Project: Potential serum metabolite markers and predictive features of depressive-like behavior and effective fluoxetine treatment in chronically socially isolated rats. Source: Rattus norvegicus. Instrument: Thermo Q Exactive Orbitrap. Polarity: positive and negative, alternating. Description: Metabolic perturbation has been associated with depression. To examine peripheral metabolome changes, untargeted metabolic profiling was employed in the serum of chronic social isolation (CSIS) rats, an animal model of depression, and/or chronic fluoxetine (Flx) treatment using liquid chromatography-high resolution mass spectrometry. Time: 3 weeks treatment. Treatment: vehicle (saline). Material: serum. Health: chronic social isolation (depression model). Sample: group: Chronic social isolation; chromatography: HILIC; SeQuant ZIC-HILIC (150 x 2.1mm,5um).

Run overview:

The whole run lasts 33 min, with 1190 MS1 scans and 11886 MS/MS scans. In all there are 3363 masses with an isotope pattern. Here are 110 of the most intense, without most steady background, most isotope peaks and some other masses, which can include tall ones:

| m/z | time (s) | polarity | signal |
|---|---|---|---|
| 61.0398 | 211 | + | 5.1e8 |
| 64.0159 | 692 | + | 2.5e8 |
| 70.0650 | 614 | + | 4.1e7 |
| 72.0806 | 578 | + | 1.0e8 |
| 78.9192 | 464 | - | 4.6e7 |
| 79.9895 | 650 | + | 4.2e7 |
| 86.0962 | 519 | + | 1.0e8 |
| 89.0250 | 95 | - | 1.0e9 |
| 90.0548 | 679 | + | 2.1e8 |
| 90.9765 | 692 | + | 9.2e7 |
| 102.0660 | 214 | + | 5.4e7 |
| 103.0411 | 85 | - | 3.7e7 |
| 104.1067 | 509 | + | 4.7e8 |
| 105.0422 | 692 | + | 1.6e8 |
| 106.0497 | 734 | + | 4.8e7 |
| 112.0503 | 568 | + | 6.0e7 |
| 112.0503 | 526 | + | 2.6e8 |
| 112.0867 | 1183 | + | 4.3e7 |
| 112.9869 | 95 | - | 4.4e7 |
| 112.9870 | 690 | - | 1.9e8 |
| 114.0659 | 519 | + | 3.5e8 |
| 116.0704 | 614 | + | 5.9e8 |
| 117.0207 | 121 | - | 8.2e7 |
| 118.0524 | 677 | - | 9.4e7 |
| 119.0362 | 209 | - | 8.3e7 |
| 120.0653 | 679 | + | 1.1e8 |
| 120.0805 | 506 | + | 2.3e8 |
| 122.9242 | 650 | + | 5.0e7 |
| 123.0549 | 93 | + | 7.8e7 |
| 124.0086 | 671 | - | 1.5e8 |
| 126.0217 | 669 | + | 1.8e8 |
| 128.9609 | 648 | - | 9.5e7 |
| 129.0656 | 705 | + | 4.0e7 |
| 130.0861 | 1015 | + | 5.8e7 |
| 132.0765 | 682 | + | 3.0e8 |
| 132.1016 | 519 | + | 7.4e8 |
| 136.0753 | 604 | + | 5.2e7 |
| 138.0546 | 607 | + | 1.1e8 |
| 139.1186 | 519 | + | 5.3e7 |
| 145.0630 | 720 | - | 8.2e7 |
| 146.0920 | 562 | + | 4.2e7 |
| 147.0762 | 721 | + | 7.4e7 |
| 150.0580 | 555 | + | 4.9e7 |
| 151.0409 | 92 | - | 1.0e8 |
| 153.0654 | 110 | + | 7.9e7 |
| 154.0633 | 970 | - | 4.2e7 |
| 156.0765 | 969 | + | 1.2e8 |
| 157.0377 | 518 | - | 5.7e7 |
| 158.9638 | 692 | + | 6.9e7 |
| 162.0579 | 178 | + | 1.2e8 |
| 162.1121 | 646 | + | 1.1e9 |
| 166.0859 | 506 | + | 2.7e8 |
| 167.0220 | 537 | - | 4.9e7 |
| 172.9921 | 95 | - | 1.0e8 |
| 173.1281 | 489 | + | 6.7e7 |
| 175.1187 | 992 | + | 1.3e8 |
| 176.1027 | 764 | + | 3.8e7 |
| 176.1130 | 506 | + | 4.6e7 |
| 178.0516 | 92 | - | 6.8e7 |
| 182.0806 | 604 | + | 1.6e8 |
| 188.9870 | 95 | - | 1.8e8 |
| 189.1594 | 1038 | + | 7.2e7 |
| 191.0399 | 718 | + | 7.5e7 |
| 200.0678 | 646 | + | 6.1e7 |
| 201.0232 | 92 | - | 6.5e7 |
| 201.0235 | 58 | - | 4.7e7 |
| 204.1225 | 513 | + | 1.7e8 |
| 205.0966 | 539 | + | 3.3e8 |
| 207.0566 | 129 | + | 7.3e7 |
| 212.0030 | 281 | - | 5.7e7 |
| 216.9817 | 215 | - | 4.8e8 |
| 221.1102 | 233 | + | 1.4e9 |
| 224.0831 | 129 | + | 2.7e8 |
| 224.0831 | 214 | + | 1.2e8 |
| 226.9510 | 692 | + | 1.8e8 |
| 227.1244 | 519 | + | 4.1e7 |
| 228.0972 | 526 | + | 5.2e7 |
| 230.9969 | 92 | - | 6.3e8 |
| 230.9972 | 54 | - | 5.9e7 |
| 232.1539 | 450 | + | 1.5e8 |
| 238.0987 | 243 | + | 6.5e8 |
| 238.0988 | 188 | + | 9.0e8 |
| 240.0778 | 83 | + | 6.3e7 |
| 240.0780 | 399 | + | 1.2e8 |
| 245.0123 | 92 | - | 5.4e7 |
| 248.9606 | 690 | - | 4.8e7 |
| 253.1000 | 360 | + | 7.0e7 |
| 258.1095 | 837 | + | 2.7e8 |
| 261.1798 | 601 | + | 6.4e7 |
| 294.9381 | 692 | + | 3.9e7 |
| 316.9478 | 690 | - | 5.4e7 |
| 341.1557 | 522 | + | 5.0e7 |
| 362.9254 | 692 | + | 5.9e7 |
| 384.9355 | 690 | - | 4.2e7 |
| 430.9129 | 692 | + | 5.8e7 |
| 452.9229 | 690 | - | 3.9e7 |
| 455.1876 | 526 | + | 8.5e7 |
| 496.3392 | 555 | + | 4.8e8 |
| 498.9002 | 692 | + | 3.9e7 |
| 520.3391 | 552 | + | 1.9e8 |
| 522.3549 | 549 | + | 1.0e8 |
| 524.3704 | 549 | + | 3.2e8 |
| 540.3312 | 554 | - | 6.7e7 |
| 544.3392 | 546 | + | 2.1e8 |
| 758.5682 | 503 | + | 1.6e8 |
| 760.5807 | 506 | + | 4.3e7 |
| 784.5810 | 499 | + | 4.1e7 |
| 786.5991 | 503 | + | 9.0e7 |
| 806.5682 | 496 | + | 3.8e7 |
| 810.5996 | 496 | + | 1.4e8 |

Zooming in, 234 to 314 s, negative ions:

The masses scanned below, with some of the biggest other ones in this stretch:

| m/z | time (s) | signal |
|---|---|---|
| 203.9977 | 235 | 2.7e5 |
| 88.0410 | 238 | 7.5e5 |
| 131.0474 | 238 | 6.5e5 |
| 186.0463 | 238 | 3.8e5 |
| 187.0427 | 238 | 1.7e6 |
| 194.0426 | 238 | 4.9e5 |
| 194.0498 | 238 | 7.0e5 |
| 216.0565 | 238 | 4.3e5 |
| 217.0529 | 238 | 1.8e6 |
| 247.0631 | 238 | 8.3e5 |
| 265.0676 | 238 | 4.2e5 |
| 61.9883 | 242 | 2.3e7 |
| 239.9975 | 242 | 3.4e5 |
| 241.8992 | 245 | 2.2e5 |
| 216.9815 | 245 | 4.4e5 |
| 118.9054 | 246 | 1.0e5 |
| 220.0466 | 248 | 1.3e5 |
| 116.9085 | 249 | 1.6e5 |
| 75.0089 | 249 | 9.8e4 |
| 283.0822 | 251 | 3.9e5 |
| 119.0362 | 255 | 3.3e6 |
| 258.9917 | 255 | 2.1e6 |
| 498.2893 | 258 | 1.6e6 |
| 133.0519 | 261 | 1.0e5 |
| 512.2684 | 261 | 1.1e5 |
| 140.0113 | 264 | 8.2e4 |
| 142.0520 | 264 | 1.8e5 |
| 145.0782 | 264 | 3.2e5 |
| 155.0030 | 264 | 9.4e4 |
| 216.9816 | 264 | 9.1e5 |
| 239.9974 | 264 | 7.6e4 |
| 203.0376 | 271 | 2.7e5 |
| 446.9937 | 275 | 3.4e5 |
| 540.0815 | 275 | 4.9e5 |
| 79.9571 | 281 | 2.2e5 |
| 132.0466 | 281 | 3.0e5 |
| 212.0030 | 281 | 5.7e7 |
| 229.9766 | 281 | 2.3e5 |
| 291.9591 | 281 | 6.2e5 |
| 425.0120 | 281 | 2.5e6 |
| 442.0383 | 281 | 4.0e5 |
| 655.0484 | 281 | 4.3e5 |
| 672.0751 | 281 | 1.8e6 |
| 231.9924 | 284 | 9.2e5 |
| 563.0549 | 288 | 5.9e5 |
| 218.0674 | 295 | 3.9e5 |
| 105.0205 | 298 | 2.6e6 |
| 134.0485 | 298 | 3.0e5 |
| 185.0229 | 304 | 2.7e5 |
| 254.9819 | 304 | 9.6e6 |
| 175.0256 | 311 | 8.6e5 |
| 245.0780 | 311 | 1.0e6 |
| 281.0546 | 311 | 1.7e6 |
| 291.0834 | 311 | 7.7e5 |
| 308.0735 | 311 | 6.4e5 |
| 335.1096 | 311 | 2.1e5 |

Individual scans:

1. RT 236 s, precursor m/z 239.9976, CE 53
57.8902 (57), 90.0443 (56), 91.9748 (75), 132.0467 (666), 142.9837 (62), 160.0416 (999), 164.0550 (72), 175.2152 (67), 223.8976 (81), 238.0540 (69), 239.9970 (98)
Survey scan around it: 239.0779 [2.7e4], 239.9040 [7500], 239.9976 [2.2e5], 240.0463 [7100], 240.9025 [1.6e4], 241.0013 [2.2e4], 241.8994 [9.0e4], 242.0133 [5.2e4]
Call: Neutral losses: SO3 to 160.0416. Peaks explained: 160.0416 C9H6NO2-, 132.0467 C8H6NO-. Ion formula probably C9H6NO5S-.

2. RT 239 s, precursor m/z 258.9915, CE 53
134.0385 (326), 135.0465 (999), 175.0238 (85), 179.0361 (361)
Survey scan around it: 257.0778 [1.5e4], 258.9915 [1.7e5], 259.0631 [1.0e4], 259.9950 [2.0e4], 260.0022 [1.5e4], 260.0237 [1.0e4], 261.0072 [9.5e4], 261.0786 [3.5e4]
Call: Neutral losses: SO3 to 179.0361. Ion formula probably C9H7O7S-. This spectrum alone may not be enough to confirm it.
Candidates for C9H8O7S [M-H]-, with the chance of each: caffeic acid 3-sulfate, O=C(O)C=Cc1ccc(O)c(OS(=O)(=O)O)c1: 0.08 | Caffeic acid 4-O-sulfate, O=C(O)C=Cc1ccc(OS(=O)(=O)O)c(O)c1: 0.07 | other: 0.85

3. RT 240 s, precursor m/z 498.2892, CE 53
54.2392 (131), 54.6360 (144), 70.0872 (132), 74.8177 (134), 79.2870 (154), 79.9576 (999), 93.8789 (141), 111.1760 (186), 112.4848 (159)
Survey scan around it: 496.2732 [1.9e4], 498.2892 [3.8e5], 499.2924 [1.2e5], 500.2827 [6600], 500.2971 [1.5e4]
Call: Ion formula C26H44NO6S-; adduct and structure open. Much of the strong signal is not assigned to this ion.

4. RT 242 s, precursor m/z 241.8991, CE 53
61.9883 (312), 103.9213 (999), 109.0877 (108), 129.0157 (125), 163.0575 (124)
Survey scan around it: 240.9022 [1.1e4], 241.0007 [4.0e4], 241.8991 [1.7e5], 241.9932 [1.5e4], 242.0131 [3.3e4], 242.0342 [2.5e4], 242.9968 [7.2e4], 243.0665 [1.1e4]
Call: Likely inorganic or metal-containing ion. This scan alone may not settle the call.

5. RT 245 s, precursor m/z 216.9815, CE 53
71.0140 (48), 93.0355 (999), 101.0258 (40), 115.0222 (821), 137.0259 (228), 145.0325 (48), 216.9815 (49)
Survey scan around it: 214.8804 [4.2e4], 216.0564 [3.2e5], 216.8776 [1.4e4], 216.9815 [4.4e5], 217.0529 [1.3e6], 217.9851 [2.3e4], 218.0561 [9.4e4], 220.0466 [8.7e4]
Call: Ion formula probably C7H5O6S-. The spectrum may be mixed.

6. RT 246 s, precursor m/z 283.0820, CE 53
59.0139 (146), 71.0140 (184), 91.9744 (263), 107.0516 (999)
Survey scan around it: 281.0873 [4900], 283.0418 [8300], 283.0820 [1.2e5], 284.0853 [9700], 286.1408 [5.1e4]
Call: Neutral losses: C6H8O6 to 107.0516. Ion formula C13H15O7-; adduct and structure open.

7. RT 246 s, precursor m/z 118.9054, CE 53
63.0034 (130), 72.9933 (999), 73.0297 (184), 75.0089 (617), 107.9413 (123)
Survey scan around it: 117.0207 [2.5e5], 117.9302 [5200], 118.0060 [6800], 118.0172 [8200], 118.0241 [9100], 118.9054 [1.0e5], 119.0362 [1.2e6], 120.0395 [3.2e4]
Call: No confident formula. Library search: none. The spectrum may be mixed.

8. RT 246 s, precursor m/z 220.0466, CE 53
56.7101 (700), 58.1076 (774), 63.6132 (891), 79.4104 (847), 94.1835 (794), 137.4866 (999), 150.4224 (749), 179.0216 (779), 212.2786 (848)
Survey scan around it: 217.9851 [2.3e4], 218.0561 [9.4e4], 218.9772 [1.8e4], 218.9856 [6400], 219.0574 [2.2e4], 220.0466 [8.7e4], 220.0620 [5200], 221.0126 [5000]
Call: Ion formula probably C7H10NO7-. This scan alone may not settle the call. Much of the strong signal is not assigned to this ion.

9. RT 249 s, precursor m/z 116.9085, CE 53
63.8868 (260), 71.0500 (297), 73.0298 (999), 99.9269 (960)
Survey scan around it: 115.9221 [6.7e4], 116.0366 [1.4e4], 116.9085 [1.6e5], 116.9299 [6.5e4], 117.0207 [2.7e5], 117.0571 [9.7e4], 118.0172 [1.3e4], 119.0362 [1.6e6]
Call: Likely inorganic or metal-containing ion. This scan alone may not settle the call. The spectrum may be mixed.

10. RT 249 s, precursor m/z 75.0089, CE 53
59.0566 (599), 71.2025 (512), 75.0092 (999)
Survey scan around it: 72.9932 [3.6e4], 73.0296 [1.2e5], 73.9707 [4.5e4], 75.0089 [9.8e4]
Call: Ion formula C2H3O3-; adduct and structure open. May be an in-source fragment. Much of the strong signal is not assigned to this ion.

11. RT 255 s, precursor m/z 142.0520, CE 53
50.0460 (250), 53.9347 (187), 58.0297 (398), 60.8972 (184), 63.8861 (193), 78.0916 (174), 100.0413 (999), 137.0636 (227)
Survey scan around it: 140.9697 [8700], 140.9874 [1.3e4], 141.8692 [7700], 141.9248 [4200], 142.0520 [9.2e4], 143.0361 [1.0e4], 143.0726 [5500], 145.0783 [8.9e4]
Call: Neutral losses: C2H2O to 100.0413. No confident formula. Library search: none.

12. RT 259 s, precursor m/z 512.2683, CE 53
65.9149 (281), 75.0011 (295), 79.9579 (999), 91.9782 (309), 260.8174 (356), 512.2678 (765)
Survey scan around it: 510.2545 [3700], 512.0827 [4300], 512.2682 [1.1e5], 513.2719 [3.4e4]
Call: Ion formula probably C26H42NO7S-. This scan alone may not settle the call.

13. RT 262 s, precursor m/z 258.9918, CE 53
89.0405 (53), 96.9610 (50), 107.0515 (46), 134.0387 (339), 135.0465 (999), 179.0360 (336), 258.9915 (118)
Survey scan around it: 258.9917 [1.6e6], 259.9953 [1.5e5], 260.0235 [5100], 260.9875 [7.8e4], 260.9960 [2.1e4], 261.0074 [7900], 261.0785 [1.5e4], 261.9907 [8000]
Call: Neutral losses: SO3 to 179.0360. No confident formula. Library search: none.

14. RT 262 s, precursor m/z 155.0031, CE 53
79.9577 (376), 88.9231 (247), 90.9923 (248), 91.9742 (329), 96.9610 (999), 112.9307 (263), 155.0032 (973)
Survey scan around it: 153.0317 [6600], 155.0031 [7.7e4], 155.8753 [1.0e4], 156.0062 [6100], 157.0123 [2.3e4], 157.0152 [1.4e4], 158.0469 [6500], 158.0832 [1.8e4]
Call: Likely inorganic or metal-containing ion.

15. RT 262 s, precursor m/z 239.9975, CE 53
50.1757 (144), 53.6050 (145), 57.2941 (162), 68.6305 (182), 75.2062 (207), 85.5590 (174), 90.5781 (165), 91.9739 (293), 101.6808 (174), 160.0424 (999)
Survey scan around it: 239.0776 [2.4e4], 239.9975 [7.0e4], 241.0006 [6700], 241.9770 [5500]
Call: Neutral losses: SO3 to 160.0424. Ion formula probably C9H6NO5S-. This scan alone may not settle the call. Much of the strong signal is not assigned to this ion.

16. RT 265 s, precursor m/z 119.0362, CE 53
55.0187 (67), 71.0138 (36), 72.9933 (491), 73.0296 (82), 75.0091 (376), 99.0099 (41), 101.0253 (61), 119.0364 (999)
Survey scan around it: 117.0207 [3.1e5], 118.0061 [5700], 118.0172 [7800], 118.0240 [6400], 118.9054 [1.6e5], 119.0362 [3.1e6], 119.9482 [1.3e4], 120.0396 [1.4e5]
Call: Neutral losses: H2O to 101.0253. No confident formula. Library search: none.

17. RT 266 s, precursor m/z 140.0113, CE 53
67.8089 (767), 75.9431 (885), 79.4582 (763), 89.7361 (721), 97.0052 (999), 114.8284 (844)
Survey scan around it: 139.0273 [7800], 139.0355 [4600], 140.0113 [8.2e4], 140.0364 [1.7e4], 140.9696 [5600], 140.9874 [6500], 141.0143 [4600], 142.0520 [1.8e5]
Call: Neutral losses: HNCO to 97.0052. Ion formula probably C2H7NO4P-. This scan alone may not settle the call. Much of the strong signal is not assigned to this ion.

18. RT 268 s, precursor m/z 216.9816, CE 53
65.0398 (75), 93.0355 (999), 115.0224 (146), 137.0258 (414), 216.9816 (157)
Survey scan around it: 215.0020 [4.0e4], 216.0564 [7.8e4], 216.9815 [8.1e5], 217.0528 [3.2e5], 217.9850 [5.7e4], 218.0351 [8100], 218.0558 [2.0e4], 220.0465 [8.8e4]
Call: Neutral losses: SO3 to 137.0258. Fragment formulas: 137.0258 C7H5O3-, 93.0355 C6H5O-. Ion formula probably C7H5O6S-. Likely class: Organic sulfuric acids and derivatives.
Candidates for C7H6O6S [M-H]-, with the chance of each: 4-Hydroxybenzoic acid sulfate, O=C(O)c1ccc(OS(=O)(=O)O)cc1: 0.11 | 3-Hydroxybenzoic acid sulfate, O=C(O)c1cccc(OS(=O)(=O)O)c1: 0.10 | other: 0.79

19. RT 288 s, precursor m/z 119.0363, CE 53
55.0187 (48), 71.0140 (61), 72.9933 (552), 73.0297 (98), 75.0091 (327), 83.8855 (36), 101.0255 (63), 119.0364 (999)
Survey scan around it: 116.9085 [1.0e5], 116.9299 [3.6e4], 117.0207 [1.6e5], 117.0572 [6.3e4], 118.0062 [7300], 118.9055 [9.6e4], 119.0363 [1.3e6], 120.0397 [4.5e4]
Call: Neutral losses: H2O to 101.0255. No confident formula. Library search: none.

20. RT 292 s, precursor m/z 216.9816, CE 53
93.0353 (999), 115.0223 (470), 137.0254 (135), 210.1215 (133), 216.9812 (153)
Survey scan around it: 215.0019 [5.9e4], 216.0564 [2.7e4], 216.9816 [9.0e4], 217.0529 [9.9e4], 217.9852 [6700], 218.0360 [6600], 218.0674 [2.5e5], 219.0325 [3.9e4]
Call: Ion formula probably C7H5O6S-. Likely class: Organic sulfuric acids and derivatives. The spectrum may be mixed.

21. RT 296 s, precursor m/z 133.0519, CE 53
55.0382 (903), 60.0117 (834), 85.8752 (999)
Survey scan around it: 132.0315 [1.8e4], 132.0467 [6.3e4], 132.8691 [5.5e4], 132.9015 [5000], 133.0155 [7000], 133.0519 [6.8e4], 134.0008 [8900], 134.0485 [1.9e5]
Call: Ion formula probably C6H5N4-. The spectrum may be mixed.

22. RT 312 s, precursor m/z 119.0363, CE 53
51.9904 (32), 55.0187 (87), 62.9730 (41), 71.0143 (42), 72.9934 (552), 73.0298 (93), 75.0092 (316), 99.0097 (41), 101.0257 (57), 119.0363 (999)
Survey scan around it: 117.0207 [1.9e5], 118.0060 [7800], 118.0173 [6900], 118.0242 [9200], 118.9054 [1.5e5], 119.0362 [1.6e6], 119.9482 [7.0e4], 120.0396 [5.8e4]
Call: Neutral losses: H2O to 101.0257. No confident formula. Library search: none.

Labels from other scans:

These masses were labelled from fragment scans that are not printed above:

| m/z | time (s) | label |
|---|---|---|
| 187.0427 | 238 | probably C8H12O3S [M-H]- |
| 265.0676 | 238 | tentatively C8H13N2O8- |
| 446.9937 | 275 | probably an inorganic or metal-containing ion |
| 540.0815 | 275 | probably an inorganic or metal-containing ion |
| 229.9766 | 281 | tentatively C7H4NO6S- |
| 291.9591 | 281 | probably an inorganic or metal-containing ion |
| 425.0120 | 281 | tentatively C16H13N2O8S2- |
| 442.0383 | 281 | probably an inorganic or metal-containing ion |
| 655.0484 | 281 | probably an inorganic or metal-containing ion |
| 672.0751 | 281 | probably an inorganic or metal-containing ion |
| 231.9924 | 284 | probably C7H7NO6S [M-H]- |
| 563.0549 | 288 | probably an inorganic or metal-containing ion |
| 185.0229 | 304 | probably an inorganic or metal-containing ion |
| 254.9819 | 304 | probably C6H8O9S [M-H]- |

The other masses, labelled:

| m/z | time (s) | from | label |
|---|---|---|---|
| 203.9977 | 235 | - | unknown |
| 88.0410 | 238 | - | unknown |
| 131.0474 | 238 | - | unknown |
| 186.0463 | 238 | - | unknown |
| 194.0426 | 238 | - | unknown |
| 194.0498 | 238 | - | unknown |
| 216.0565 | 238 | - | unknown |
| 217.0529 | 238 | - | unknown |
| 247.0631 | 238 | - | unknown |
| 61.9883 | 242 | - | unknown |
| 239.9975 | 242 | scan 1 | tentatively C9H6NO5S- |
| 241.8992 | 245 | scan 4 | probably an inorganic or metal-containing ion |
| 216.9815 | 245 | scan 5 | tentatively C7H5O6S- (the spectrum may be mixed) |
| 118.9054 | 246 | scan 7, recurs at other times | unknown (perhaps background, or a peak's tail) |
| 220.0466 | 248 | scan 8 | tentatively C7H10NO7- (the spectrum may be mixed) |
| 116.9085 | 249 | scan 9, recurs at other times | probably an inorganic or metal-containing ion (perhaps background, or a peak's tail) |
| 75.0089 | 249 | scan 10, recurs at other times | probably C2H3O3- (the spectrum may be mixed) (perhaps background, or a peak's tail) |
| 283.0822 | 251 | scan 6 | probably C13H15O7- |
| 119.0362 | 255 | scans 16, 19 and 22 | unknown |
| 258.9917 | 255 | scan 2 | tentatively C9H7O7S- |
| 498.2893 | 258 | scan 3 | probably C26H44NO6S- (the spectrum may be mixed) |
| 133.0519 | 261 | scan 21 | tentatively C6H5N4- (the spectrum may be mixed) |
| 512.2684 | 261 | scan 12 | tentatively C26H42NO7S- |
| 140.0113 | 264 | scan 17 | tentatively C2H7NO4P- (the spectrum may be mixed) |
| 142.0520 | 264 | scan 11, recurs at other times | unknown (perhaps background, or a peak's tail) |
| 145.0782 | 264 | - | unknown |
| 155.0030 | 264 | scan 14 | probably an inorganic or metal-containing ion |
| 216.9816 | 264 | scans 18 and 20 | tentatively C7H5O6S- |
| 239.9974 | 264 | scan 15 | tentatively C9H6NO5S- (the spectrum may be mixed) |
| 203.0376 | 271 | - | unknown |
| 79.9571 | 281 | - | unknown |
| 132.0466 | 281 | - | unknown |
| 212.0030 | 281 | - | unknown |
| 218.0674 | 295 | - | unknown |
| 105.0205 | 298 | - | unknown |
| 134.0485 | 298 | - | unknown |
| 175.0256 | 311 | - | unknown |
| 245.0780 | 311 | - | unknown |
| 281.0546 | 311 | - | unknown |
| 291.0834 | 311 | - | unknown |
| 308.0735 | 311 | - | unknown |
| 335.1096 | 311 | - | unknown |